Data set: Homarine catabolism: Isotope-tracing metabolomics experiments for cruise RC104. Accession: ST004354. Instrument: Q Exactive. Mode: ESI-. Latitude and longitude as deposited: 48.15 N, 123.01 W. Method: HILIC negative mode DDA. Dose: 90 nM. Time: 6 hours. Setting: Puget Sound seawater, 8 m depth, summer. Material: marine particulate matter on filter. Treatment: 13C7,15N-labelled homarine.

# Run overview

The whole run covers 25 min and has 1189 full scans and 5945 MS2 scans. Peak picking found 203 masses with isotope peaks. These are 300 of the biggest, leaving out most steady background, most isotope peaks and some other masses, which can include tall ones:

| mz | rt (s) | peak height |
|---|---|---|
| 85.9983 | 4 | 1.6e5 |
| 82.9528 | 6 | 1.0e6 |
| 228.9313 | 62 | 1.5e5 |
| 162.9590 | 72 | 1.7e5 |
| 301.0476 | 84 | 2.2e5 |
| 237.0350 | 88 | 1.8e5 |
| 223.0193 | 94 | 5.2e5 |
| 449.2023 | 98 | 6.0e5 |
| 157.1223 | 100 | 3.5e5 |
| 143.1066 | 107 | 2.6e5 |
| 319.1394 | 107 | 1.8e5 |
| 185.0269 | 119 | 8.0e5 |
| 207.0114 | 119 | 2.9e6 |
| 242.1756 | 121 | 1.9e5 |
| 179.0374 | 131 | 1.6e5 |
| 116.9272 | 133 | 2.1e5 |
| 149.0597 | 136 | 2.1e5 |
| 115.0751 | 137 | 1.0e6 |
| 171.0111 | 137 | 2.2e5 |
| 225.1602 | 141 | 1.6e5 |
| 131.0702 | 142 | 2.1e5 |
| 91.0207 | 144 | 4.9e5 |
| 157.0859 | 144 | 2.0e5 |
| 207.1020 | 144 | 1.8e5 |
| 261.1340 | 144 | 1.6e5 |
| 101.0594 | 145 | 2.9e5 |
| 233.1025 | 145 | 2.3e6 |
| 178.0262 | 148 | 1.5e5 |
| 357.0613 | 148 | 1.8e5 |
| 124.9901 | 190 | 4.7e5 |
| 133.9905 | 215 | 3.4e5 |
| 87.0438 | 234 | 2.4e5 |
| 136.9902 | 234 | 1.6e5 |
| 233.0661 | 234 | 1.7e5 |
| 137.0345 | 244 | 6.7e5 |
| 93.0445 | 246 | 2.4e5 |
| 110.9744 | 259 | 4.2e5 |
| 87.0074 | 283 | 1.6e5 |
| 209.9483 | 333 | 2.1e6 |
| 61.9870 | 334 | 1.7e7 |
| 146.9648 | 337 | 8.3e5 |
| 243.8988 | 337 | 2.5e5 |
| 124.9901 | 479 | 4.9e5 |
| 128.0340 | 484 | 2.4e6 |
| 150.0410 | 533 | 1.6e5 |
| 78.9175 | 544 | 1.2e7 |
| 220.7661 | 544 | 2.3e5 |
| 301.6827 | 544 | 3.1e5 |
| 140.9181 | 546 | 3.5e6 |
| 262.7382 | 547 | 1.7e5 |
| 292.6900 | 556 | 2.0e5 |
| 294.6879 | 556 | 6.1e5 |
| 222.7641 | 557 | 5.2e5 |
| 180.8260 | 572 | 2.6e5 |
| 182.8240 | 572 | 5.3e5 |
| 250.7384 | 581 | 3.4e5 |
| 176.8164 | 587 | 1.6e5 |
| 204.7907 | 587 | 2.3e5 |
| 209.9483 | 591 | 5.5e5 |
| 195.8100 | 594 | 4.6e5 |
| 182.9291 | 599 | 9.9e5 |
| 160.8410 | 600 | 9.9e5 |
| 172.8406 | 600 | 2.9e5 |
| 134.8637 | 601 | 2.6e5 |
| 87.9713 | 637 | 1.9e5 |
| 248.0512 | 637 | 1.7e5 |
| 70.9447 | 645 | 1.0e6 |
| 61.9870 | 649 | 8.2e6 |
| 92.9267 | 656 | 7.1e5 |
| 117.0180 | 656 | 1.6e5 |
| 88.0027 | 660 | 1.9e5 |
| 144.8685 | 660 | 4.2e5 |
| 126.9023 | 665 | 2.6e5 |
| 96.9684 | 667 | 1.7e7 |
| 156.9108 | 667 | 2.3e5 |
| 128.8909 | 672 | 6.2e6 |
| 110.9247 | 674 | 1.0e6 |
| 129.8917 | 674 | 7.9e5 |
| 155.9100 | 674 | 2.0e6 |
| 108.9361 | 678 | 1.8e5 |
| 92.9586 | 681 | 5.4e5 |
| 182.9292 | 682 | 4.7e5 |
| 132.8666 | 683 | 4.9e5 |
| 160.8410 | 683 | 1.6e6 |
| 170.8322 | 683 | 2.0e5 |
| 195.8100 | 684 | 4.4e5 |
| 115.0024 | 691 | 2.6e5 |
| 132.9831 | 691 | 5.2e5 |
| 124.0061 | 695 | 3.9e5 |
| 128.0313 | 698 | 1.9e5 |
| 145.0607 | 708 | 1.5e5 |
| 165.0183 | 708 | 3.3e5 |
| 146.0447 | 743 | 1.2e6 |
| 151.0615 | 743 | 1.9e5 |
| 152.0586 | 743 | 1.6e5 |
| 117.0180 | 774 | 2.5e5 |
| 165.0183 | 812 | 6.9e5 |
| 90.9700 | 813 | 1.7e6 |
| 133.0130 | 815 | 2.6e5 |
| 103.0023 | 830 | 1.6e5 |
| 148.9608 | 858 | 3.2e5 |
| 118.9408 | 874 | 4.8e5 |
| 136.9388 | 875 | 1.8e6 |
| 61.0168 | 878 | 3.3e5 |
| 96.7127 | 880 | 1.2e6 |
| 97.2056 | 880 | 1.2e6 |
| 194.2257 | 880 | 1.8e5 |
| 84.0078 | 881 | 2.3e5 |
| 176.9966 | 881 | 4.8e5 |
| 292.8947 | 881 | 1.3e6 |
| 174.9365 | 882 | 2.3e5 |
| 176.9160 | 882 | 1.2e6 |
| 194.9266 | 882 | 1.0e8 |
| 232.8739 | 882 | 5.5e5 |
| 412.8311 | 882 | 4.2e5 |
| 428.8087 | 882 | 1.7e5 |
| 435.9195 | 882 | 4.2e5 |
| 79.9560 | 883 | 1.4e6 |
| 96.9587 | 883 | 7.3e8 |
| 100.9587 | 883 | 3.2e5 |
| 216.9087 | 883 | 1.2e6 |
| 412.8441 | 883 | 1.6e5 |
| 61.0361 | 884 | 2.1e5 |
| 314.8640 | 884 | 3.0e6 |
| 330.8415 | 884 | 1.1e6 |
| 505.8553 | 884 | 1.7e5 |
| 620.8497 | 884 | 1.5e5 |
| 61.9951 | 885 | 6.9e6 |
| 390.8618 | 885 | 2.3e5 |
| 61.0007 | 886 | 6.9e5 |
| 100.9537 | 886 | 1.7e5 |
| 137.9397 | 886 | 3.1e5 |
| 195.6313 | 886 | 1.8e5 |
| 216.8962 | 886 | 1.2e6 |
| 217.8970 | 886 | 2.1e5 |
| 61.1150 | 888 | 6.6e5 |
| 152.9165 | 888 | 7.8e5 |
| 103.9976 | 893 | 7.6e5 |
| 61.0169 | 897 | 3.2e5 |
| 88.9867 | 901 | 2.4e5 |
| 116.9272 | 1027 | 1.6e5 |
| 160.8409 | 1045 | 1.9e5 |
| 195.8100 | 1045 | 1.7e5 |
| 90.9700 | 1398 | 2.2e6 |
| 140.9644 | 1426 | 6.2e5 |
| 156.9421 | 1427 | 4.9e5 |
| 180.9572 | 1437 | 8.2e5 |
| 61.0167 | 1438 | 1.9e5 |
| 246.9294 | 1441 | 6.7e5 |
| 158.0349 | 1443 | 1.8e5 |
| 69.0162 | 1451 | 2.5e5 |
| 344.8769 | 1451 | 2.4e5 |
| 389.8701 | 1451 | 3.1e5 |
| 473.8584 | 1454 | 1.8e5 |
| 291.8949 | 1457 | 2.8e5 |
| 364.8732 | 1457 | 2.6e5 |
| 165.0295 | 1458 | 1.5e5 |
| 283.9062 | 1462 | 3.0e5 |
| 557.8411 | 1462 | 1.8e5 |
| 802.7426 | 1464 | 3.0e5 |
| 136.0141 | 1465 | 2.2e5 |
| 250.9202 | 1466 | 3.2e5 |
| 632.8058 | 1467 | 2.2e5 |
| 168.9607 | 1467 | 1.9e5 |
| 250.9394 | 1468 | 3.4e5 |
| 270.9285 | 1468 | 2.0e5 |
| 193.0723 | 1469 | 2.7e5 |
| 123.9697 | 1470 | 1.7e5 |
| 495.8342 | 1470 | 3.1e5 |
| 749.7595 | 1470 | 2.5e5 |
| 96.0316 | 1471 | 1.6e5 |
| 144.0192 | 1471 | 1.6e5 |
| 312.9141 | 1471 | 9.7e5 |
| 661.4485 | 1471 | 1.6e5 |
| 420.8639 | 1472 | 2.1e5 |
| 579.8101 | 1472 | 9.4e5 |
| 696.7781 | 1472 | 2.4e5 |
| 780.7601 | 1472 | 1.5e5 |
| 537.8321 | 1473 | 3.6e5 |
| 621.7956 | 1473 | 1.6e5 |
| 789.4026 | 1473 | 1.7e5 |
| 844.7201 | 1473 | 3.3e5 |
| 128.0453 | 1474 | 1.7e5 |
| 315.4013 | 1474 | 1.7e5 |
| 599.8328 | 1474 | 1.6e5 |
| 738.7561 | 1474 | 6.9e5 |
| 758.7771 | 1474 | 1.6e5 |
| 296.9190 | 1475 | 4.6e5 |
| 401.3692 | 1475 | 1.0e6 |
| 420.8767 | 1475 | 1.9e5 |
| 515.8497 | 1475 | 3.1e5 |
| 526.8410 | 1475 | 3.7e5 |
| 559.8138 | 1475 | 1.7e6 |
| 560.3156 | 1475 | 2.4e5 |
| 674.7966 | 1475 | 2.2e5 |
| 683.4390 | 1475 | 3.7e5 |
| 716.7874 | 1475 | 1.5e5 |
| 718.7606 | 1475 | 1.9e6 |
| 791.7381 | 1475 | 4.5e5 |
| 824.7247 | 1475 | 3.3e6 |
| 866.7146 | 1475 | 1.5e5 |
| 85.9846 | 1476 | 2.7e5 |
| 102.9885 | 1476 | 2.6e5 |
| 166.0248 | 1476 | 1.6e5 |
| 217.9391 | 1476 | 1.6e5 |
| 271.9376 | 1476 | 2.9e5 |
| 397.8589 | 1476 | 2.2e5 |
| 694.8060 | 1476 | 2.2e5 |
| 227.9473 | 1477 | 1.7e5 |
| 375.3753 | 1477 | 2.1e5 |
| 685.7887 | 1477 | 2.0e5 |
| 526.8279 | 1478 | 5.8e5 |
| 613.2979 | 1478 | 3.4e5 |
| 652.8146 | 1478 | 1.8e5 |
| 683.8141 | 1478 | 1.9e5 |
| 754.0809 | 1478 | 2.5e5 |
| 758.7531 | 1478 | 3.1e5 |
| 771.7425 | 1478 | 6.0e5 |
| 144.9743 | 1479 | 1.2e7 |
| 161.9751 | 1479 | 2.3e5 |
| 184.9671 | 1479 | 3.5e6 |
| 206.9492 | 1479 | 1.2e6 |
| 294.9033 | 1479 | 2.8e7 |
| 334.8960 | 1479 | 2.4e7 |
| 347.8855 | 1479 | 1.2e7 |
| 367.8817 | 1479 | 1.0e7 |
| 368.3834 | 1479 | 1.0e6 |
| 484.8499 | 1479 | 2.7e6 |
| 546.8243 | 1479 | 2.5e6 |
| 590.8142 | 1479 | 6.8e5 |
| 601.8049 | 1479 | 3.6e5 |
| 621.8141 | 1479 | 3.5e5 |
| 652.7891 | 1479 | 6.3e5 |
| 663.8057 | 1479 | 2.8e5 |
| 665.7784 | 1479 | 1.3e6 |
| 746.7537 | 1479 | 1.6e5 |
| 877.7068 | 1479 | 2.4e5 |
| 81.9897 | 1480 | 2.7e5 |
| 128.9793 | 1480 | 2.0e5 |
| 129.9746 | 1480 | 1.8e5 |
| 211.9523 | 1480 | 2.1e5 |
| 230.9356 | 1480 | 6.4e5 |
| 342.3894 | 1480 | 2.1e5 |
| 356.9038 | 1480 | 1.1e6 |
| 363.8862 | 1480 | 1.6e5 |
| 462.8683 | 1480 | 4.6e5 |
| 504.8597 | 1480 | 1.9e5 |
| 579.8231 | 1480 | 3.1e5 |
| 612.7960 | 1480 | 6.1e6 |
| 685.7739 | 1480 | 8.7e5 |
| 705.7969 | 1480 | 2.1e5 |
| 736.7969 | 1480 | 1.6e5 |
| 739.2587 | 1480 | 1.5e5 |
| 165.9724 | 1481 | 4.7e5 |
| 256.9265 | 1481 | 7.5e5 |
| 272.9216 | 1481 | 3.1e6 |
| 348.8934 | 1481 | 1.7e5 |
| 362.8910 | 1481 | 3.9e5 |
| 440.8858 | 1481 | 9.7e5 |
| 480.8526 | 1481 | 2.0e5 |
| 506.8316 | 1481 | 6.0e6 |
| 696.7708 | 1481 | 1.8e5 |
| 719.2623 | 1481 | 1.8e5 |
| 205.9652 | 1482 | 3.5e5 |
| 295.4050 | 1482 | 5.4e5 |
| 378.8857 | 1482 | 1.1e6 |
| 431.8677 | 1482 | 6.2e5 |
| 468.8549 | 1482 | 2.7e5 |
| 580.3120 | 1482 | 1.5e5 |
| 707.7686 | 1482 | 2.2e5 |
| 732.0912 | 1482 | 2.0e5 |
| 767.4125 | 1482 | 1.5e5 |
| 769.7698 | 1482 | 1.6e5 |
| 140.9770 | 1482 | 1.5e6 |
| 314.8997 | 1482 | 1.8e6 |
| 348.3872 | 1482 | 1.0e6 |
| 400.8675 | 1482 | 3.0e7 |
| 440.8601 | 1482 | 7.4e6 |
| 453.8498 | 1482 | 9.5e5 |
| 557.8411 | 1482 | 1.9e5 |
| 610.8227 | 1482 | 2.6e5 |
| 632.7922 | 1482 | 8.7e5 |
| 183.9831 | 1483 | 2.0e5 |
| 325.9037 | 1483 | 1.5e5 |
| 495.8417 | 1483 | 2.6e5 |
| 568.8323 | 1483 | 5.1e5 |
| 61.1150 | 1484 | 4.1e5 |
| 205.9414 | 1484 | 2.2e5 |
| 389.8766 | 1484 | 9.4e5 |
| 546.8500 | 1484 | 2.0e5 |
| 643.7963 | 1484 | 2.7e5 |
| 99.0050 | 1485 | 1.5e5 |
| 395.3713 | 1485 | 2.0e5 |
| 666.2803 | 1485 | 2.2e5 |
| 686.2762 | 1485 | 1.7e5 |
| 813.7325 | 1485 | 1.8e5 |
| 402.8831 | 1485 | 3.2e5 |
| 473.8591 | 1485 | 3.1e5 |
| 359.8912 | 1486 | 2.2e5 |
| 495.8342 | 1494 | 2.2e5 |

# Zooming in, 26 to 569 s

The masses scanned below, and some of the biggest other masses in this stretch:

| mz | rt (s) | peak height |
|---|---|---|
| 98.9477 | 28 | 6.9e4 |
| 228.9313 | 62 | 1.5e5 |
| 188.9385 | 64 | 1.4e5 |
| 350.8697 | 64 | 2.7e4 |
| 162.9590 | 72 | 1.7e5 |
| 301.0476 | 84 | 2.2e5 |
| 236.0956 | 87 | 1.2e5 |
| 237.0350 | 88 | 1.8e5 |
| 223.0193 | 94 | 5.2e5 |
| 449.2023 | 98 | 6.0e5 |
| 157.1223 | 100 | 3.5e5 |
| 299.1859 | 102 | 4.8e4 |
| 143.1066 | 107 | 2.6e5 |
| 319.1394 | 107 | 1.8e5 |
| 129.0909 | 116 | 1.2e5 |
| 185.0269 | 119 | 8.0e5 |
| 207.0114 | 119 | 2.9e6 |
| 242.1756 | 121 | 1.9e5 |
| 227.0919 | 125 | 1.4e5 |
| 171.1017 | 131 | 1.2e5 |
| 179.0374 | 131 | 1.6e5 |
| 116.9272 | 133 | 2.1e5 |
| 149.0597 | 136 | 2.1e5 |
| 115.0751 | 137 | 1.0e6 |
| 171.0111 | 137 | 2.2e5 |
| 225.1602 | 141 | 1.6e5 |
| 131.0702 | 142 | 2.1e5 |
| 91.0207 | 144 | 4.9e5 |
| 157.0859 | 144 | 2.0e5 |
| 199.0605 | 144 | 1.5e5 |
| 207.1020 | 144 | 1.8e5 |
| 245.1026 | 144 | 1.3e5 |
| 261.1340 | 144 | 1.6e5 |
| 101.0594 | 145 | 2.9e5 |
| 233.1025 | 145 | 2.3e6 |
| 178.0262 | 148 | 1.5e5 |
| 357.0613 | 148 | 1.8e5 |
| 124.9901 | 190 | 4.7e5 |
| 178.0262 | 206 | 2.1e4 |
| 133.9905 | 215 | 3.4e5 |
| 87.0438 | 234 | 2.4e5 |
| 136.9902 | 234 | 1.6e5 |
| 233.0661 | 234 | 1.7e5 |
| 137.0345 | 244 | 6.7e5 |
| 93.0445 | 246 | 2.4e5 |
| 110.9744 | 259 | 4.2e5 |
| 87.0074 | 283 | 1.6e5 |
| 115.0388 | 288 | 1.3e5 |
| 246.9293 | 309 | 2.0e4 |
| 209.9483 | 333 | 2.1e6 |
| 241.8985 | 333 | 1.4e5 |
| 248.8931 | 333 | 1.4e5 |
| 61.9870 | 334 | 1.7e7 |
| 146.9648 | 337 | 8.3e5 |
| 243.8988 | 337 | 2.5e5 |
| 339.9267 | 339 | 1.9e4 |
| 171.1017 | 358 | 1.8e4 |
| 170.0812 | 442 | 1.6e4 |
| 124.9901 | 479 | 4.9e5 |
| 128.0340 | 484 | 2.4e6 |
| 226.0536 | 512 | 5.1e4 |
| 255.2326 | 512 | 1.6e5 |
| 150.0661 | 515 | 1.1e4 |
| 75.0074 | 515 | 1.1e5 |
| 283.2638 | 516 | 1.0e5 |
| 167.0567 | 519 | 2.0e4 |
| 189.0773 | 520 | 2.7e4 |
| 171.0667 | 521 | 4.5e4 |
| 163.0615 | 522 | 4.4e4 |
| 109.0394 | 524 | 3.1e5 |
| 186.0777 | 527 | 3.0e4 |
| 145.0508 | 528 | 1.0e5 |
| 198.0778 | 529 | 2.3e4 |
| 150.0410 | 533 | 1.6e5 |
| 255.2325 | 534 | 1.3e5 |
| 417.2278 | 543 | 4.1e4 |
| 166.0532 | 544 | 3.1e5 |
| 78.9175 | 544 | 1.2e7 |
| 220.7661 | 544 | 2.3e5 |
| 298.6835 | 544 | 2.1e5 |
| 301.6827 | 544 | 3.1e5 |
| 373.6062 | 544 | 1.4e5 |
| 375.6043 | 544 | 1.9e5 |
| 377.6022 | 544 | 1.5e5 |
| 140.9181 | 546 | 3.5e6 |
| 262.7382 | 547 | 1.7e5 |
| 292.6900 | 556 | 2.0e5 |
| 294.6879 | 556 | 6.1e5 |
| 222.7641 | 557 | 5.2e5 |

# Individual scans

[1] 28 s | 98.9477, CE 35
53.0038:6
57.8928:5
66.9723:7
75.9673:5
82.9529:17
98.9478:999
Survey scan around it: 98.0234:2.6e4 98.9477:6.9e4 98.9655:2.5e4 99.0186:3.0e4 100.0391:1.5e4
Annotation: Reads as inorganic or metal-containing ion. The spectrum may be mixed.

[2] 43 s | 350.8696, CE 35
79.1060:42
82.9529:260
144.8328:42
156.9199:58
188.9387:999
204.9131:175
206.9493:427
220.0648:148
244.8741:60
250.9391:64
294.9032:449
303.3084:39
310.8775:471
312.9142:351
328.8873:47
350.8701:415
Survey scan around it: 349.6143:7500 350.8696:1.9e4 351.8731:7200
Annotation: Reads as inorganic or metal-containing ion.

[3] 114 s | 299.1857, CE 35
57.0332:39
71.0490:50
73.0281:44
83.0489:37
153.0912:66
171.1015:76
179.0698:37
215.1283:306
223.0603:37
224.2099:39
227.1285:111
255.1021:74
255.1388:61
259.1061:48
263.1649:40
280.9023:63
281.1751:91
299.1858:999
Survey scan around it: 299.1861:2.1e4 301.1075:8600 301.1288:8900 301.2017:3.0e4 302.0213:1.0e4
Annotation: Ion formula C16H27O5-; adduct and structure open.

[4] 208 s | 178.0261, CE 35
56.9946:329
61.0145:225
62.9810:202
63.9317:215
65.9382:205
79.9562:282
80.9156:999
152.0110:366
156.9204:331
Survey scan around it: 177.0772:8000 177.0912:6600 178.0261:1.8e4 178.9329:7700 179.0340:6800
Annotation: Reads as inorganic or metal-containing ion.

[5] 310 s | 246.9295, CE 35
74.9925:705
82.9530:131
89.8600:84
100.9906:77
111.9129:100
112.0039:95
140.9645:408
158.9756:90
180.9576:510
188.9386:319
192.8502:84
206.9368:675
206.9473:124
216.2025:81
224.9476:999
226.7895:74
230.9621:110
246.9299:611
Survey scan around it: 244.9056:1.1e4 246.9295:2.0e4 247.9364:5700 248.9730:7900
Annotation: Reads as inorganic or metal-containing ion.

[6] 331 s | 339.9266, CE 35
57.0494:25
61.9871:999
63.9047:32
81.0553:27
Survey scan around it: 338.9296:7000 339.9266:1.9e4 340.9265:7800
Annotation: Reads as inorganic or metal-containing ion.

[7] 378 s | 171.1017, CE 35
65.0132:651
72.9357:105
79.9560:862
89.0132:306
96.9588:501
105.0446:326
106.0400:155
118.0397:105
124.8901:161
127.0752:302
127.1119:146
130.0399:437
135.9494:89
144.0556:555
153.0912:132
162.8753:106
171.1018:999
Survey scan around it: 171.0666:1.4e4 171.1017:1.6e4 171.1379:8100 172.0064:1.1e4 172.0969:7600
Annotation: No formula scored well. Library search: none. The spectrum may be mixed.

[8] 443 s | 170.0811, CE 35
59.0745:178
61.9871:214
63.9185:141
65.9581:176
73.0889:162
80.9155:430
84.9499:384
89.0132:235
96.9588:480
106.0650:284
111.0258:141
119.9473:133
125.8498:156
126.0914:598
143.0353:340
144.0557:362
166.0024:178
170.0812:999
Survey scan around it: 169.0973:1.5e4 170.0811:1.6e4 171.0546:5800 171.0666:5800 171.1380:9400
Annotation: Mass differences fit CO2 to 126.0914, CH2O2 + H2O to 106.0650. No formula scored well. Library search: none.

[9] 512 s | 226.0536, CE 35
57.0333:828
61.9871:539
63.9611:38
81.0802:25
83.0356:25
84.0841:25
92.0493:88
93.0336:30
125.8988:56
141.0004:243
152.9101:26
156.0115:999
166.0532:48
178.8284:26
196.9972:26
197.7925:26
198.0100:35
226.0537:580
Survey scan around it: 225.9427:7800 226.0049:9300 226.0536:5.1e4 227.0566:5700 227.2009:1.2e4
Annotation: Best ion formula, uncertain: C10H12NO3S-.

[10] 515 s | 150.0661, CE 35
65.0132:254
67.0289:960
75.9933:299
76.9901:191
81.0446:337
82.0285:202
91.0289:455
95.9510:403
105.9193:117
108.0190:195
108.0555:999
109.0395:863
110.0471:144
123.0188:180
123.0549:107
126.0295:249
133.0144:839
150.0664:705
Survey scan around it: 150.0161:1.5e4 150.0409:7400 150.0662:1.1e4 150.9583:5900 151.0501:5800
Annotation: Mass differences fit C2H2O to 108.0555. No formula scored well. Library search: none. The spectrum may be mixed.

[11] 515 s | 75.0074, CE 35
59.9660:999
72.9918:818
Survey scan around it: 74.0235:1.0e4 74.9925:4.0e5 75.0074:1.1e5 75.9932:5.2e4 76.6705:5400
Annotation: Reads as inorganic or metal-containing ion. A better scan would help confirm this. The spectrum may be mixed.

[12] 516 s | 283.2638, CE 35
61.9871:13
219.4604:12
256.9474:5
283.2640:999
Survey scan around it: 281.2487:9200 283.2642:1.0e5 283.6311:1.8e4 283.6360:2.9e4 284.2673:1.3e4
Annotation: Ion formula C18H35O2-; adduct and structure open. A better scan would help confirm this.

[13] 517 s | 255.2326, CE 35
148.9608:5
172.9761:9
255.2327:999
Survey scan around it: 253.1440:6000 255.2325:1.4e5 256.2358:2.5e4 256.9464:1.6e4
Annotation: Best ion formula, uncertain: C16H31O2-. A better scan would help confirm this.

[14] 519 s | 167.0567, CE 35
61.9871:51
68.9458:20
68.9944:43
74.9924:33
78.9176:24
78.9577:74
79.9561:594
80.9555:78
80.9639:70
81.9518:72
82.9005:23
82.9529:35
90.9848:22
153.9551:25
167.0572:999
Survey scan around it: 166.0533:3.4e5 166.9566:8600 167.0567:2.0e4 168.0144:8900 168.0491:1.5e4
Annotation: Reads as inorganic or metal-containing ion.

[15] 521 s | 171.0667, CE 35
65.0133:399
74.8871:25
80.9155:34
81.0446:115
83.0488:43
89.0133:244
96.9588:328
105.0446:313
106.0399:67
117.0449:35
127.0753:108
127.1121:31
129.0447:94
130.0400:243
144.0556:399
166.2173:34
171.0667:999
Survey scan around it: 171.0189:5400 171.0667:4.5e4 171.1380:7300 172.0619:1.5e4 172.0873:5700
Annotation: Best ion formula, uncertain: C9H7N4-. This spectrum alone may not be enough to confirm it.

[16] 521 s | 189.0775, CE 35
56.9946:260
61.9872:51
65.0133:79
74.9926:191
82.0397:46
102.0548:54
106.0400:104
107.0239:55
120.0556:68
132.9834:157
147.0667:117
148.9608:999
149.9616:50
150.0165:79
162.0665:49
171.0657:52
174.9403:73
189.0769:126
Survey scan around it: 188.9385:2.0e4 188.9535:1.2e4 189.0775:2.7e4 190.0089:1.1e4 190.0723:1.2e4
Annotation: Low-mass fragments fit 147.0667 C6H11O4-. No formula scored well. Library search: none. The spectrum may be mixed.

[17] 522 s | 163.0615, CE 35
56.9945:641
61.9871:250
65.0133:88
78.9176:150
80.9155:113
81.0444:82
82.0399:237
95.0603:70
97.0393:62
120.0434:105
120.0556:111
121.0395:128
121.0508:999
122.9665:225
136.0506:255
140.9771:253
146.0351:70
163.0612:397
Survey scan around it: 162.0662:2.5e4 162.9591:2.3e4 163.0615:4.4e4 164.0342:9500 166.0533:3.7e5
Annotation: Best ion formula, uncertain: C6H11O5-. This ion alone may not settle the call. Some main peaks are unassigned, so the spectrum may be mixed.

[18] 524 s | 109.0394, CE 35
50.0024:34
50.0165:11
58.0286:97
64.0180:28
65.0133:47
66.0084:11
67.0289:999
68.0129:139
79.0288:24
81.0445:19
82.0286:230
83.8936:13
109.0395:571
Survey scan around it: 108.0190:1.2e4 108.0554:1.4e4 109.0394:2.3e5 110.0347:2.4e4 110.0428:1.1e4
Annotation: Mass differences fit HCN to 82.0286, C2H2O to 67.0289. No formula scored well. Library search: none.

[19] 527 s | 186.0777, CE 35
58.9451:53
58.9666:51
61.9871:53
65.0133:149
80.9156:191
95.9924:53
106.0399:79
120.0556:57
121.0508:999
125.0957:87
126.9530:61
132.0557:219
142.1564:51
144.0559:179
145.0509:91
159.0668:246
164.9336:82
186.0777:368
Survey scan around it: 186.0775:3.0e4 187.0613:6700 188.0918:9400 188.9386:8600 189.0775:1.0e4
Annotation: Best ion formula, uncertain: C9H8N5-. A better scan would help confirm this.

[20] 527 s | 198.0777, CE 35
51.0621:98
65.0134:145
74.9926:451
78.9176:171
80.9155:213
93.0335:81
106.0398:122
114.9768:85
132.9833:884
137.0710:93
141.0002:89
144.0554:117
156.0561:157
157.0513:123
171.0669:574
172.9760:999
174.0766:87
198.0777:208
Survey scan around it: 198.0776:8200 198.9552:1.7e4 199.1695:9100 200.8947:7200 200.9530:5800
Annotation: Mass differences fit HCN to 171.0669. Low-mass fragments fit 171.0669 C8H11O4-, 157.0513 C7H9O4-. No formula scored well. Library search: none.

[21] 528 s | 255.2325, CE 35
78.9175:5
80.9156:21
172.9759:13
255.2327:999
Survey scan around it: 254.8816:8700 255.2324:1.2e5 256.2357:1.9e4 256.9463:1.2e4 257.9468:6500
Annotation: Best ion formula, uncertain: C16H31O2-.

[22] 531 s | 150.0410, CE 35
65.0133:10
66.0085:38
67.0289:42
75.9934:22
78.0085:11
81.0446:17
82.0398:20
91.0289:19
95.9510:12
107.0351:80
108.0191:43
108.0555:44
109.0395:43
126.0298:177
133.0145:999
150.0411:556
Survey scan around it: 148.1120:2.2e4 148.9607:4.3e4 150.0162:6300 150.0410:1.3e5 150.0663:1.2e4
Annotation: Mass differences fit NH3 to 133.0145. Low-mass fragments fit 107.0351 C3H7O4-. No formula scored well. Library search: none.

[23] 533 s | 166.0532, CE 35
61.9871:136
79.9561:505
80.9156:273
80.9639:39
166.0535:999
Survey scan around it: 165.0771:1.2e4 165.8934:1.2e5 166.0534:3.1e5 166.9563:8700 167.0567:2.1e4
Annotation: Reads as inorganic or metal-containing ion.

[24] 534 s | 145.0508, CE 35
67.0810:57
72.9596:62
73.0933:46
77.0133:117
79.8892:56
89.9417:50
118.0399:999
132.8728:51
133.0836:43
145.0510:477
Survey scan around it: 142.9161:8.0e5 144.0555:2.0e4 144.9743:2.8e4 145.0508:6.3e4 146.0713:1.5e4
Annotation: Best ion formula, uncertain: C6H9O4-. A better scan would help confirm this. Some main peaks are unassigned, so the spectrum may be mixed.

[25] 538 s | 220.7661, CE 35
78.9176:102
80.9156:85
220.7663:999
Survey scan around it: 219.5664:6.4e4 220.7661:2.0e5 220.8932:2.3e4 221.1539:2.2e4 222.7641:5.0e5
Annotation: Reads as inorganic or metal-containing ion.

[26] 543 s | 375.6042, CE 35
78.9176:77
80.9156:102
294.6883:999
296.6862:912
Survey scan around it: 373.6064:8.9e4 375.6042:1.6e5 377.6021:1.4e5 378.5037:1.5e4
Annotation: Reads as inorganic or metal-containing ion.

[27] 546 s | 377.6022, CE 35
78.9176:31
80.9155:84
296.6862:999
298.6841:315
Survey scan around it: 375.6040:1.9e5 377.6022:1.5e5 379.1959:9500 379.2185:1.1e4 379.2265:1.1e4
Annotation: Reads as inorganic or metal-containing ion.

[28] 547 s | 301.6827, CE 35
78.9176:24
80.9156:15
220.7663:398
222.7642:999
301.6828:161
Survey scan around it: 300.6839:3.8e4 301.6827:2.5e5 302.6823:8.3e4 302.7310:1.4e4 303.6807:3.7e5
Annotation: Reads as inorganic or metal-containing ion.

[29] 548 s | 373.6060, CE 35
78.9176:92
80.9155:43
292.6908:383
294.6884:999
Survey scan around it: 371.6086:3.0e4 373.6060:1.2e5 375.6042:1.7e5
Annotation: Reads as inorganic or metal-containing ion.

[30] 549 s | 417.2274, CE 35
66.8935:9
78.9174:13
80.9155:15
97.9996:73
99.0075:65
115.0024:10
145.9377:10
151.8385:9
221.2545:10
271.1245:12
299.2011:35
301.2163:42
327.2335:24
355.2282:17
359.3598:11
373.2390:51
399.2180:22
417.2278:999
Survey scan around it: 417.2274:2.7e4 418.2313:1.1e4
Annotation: Likely formula C24H34O6 ([M-H]-, ion C24H33O6-).

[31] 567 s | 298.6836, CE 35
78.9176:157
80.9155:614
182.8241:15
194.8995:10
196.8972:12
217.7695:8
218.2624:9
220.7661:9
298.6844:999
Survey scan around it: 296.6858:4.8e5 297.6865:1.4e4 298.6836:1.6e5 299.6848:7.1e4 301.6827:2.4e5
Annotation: Reads as inorganic or metal-containing ion.

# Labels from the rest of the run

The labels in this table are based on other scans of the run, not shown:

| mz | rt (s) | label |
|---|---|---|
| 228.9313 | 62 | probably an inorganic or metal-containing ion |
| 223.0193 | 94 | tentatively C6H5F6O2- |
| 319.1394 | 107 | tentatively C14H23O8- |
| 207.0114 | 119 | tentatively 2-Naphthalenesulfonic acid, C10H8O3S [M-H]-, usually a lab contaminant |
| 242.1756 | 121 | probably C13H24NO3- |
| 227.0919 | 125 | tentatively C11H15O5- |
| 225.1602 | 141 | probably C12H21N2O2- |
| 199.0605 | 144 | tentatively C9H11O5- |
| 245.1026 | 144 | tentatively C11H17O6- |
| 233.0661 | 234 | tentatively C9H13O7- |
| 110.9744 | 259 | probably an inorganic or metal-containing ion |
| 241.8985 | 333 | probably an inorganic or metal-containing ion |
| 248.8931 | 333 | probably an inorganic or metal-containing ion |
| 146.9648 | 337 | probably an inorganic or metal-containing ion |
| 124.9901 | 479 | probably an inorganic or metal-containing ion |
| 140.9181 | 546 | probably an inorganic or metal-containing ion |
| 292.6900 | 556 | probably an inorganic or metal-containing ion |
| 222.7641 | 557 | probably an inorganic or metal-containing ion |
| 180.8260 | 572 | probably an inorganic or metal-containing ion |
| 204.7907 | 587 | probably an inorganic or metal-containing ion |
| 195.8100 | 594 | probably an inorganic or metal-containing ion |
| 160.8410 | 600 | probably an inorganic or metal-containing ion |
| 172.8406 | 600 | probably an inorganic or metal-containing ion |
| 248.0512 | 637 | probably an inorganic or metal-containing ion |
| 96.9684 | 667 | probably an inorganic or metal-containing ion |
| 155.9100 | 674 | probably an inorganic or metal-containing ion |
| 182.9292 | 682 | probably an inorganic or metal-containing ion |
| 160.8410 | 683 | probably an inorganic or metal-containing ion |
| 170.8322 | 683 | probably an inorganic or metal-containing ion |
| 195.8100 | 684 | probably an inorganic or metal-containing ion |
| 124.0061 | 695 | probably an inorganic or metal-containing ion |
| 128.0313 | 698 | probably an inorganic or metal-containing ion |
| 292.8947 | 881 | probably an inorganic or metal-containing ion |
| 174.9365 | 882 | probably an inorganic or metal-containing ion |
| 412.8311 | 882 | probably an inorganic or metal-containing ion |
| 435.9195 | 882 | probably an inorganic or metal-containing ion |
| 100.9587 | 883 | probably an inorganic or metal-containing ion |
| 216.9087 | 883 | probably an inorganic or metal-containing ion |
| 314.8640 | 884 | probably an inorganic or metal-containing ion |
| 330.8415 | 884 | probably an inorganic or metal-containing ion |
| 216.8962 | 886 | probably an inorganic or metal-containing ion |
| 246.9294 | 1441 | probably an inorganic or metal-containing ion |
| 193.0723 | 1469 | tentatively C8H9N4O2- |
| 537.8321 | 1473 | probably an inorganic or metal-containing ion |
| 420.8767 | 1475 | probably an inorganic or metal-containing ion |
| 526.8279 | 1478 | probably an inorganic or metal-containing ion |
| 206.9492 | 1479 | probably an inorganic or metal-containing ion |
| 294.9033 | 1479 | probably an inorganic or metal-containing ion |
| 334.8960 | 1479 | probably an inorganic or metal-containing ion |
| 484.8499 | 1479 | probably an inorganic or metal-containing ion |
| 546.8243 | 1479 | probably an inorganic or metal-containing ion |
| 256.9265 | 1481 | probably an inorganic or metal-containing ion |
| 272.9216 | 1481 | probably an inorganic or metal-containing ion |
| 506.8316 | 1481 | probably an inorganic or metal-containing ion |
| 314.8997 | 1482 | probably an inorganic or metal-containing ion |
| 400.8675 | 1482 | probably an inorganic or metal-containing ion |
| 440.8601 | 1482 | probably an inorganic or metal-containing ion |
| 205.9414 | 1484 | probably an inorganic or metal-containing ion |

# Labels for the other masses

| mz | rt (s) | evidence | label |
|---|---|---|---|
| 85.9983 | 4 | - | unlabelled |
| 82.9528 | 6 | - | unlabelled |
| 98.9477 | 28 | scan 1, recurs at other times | probably an inorganic or metal-containing ion (perhaps background, or a peak's tail) |
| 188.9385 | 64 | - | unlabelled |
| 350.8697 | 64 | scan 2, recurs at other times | probably an inorganic or metal-containing ion (perhaps background, or a peak's tail) |
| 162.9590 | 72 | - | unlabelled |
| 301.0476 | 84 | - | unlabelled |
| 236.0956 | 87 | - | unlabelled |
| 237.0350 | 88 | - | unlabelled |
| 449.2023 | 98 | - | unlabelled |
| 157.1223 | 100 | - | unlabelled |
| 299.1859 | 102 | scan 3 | probably C16H27O5- |
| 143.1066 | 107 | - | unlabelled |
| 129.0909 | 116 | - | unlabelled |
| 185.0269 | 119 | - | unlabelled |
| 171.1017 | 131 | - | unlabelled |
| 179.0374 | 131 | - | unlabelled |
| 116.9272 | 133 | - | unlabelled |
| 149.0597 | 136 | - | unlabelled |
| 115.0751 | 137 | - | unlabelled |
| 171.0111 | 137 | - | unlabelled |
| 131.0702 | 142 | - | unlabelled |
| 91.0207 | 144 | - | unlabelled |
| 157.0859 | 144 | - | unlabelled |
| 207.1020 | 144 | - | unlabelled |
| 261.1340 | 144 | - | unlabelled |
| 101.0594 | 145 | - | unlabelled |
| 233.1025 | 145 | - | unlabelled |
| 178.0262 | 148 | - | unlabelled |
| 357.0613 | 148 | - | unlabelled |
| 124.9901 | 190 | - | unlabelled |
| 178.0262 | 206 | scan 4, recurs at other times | probably an inorganic or metal-containing ion (perhaps background, or a peak's tail) |
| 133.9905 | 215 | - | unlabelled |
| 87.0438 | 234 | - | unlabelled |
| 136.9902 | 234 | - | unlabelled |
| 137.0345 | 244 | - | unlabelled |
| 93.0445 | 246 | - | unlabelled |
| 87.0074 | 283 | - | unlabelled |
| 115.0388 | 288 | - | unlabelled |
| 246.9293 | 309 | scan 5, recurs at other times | probably an inorganic or metal-containing ion (perhaps background, or a peak's tail) |
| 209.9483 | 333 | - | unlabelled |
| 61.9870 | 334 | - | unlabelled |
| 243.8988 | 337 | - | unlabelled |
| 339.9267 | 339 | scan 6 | probably an inorganic or metal-containing ion |
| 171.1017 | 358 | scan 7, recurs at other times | unlabelled (perhaps background, or a peak's tail) |
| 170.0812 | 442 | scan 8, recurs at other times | unlabelled (perhaps background, or a peak's tail) |
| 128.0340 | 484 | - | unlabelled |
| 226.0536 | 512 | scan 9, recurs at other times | tentatively C10H12NO3S- (perhaps background, or a peak's tail) |
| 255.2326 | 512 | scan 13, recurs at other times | tentatively C16H31O2- (perhaps background, or a peak's tail) |
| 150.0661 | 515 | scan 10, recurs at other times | unlabelled (perhaps background, or a peak's tail) |
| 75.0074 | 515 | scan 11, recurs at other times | probably an inorganic or metal-containing ion (perhaps background, or a peak's tail) |
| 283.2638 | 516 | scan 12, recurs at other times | probably C18H35O2- (perhaps background, or a peak's tail) |
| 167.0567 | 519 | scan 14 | probably an inorganic or metal-containing ion |
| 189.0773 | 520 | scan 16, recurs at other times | unlabelled (perhaps background, or a peak's tail) |
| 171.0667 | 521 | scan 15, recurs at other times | tentatively C9H7N4- (perhaps background, or a peak's tail) |
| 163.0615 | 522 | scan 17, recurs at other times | tentatively C6H11O5- (the spectrum may be mixed) (perhaps background, or a peak's tail) |
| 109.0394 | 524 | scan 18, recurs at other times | unlabelled (perhaps background, or a peak's tail) |
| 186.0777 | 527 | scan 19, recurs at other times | tentatively C9H8N5- (perhaps background, or a peak's tail) |
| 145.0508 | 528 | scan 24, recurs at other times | tentatively C6H9O4- (the spectrum may be mixed) (perhaps background, or a peak's tail) |
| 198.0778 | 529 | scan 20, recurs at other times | unlabelled (perhaps background, or a peak's tail) |
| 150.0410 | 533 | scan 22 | unlabelled |
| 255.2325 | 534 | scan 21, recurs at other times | tentatively C16H31O2- (perhaps background, or a peak's tail) |
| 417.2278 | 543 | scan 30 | probably C24H34O6 [M-H]- |
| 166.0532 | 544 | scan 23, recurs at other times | probably an inorganic or metal-containing ion (perhaps background, or a peak's tail) |
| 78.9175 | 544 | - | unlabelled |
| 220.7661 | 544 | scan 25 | probably an inorganic or metal-containing ion |
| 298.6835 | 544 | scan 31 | probably an inorganic or metal-containing ion |
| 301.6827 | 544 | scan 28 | probably an inorganic or metal-containing ion |
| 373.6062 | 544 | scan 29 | probably an inorganic or metal-containing ion |
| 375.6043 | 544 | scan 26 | probably an inorganic or metal-containing ion |
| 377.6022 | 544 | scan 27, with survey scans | probably an isotope peak of 375.6043 |
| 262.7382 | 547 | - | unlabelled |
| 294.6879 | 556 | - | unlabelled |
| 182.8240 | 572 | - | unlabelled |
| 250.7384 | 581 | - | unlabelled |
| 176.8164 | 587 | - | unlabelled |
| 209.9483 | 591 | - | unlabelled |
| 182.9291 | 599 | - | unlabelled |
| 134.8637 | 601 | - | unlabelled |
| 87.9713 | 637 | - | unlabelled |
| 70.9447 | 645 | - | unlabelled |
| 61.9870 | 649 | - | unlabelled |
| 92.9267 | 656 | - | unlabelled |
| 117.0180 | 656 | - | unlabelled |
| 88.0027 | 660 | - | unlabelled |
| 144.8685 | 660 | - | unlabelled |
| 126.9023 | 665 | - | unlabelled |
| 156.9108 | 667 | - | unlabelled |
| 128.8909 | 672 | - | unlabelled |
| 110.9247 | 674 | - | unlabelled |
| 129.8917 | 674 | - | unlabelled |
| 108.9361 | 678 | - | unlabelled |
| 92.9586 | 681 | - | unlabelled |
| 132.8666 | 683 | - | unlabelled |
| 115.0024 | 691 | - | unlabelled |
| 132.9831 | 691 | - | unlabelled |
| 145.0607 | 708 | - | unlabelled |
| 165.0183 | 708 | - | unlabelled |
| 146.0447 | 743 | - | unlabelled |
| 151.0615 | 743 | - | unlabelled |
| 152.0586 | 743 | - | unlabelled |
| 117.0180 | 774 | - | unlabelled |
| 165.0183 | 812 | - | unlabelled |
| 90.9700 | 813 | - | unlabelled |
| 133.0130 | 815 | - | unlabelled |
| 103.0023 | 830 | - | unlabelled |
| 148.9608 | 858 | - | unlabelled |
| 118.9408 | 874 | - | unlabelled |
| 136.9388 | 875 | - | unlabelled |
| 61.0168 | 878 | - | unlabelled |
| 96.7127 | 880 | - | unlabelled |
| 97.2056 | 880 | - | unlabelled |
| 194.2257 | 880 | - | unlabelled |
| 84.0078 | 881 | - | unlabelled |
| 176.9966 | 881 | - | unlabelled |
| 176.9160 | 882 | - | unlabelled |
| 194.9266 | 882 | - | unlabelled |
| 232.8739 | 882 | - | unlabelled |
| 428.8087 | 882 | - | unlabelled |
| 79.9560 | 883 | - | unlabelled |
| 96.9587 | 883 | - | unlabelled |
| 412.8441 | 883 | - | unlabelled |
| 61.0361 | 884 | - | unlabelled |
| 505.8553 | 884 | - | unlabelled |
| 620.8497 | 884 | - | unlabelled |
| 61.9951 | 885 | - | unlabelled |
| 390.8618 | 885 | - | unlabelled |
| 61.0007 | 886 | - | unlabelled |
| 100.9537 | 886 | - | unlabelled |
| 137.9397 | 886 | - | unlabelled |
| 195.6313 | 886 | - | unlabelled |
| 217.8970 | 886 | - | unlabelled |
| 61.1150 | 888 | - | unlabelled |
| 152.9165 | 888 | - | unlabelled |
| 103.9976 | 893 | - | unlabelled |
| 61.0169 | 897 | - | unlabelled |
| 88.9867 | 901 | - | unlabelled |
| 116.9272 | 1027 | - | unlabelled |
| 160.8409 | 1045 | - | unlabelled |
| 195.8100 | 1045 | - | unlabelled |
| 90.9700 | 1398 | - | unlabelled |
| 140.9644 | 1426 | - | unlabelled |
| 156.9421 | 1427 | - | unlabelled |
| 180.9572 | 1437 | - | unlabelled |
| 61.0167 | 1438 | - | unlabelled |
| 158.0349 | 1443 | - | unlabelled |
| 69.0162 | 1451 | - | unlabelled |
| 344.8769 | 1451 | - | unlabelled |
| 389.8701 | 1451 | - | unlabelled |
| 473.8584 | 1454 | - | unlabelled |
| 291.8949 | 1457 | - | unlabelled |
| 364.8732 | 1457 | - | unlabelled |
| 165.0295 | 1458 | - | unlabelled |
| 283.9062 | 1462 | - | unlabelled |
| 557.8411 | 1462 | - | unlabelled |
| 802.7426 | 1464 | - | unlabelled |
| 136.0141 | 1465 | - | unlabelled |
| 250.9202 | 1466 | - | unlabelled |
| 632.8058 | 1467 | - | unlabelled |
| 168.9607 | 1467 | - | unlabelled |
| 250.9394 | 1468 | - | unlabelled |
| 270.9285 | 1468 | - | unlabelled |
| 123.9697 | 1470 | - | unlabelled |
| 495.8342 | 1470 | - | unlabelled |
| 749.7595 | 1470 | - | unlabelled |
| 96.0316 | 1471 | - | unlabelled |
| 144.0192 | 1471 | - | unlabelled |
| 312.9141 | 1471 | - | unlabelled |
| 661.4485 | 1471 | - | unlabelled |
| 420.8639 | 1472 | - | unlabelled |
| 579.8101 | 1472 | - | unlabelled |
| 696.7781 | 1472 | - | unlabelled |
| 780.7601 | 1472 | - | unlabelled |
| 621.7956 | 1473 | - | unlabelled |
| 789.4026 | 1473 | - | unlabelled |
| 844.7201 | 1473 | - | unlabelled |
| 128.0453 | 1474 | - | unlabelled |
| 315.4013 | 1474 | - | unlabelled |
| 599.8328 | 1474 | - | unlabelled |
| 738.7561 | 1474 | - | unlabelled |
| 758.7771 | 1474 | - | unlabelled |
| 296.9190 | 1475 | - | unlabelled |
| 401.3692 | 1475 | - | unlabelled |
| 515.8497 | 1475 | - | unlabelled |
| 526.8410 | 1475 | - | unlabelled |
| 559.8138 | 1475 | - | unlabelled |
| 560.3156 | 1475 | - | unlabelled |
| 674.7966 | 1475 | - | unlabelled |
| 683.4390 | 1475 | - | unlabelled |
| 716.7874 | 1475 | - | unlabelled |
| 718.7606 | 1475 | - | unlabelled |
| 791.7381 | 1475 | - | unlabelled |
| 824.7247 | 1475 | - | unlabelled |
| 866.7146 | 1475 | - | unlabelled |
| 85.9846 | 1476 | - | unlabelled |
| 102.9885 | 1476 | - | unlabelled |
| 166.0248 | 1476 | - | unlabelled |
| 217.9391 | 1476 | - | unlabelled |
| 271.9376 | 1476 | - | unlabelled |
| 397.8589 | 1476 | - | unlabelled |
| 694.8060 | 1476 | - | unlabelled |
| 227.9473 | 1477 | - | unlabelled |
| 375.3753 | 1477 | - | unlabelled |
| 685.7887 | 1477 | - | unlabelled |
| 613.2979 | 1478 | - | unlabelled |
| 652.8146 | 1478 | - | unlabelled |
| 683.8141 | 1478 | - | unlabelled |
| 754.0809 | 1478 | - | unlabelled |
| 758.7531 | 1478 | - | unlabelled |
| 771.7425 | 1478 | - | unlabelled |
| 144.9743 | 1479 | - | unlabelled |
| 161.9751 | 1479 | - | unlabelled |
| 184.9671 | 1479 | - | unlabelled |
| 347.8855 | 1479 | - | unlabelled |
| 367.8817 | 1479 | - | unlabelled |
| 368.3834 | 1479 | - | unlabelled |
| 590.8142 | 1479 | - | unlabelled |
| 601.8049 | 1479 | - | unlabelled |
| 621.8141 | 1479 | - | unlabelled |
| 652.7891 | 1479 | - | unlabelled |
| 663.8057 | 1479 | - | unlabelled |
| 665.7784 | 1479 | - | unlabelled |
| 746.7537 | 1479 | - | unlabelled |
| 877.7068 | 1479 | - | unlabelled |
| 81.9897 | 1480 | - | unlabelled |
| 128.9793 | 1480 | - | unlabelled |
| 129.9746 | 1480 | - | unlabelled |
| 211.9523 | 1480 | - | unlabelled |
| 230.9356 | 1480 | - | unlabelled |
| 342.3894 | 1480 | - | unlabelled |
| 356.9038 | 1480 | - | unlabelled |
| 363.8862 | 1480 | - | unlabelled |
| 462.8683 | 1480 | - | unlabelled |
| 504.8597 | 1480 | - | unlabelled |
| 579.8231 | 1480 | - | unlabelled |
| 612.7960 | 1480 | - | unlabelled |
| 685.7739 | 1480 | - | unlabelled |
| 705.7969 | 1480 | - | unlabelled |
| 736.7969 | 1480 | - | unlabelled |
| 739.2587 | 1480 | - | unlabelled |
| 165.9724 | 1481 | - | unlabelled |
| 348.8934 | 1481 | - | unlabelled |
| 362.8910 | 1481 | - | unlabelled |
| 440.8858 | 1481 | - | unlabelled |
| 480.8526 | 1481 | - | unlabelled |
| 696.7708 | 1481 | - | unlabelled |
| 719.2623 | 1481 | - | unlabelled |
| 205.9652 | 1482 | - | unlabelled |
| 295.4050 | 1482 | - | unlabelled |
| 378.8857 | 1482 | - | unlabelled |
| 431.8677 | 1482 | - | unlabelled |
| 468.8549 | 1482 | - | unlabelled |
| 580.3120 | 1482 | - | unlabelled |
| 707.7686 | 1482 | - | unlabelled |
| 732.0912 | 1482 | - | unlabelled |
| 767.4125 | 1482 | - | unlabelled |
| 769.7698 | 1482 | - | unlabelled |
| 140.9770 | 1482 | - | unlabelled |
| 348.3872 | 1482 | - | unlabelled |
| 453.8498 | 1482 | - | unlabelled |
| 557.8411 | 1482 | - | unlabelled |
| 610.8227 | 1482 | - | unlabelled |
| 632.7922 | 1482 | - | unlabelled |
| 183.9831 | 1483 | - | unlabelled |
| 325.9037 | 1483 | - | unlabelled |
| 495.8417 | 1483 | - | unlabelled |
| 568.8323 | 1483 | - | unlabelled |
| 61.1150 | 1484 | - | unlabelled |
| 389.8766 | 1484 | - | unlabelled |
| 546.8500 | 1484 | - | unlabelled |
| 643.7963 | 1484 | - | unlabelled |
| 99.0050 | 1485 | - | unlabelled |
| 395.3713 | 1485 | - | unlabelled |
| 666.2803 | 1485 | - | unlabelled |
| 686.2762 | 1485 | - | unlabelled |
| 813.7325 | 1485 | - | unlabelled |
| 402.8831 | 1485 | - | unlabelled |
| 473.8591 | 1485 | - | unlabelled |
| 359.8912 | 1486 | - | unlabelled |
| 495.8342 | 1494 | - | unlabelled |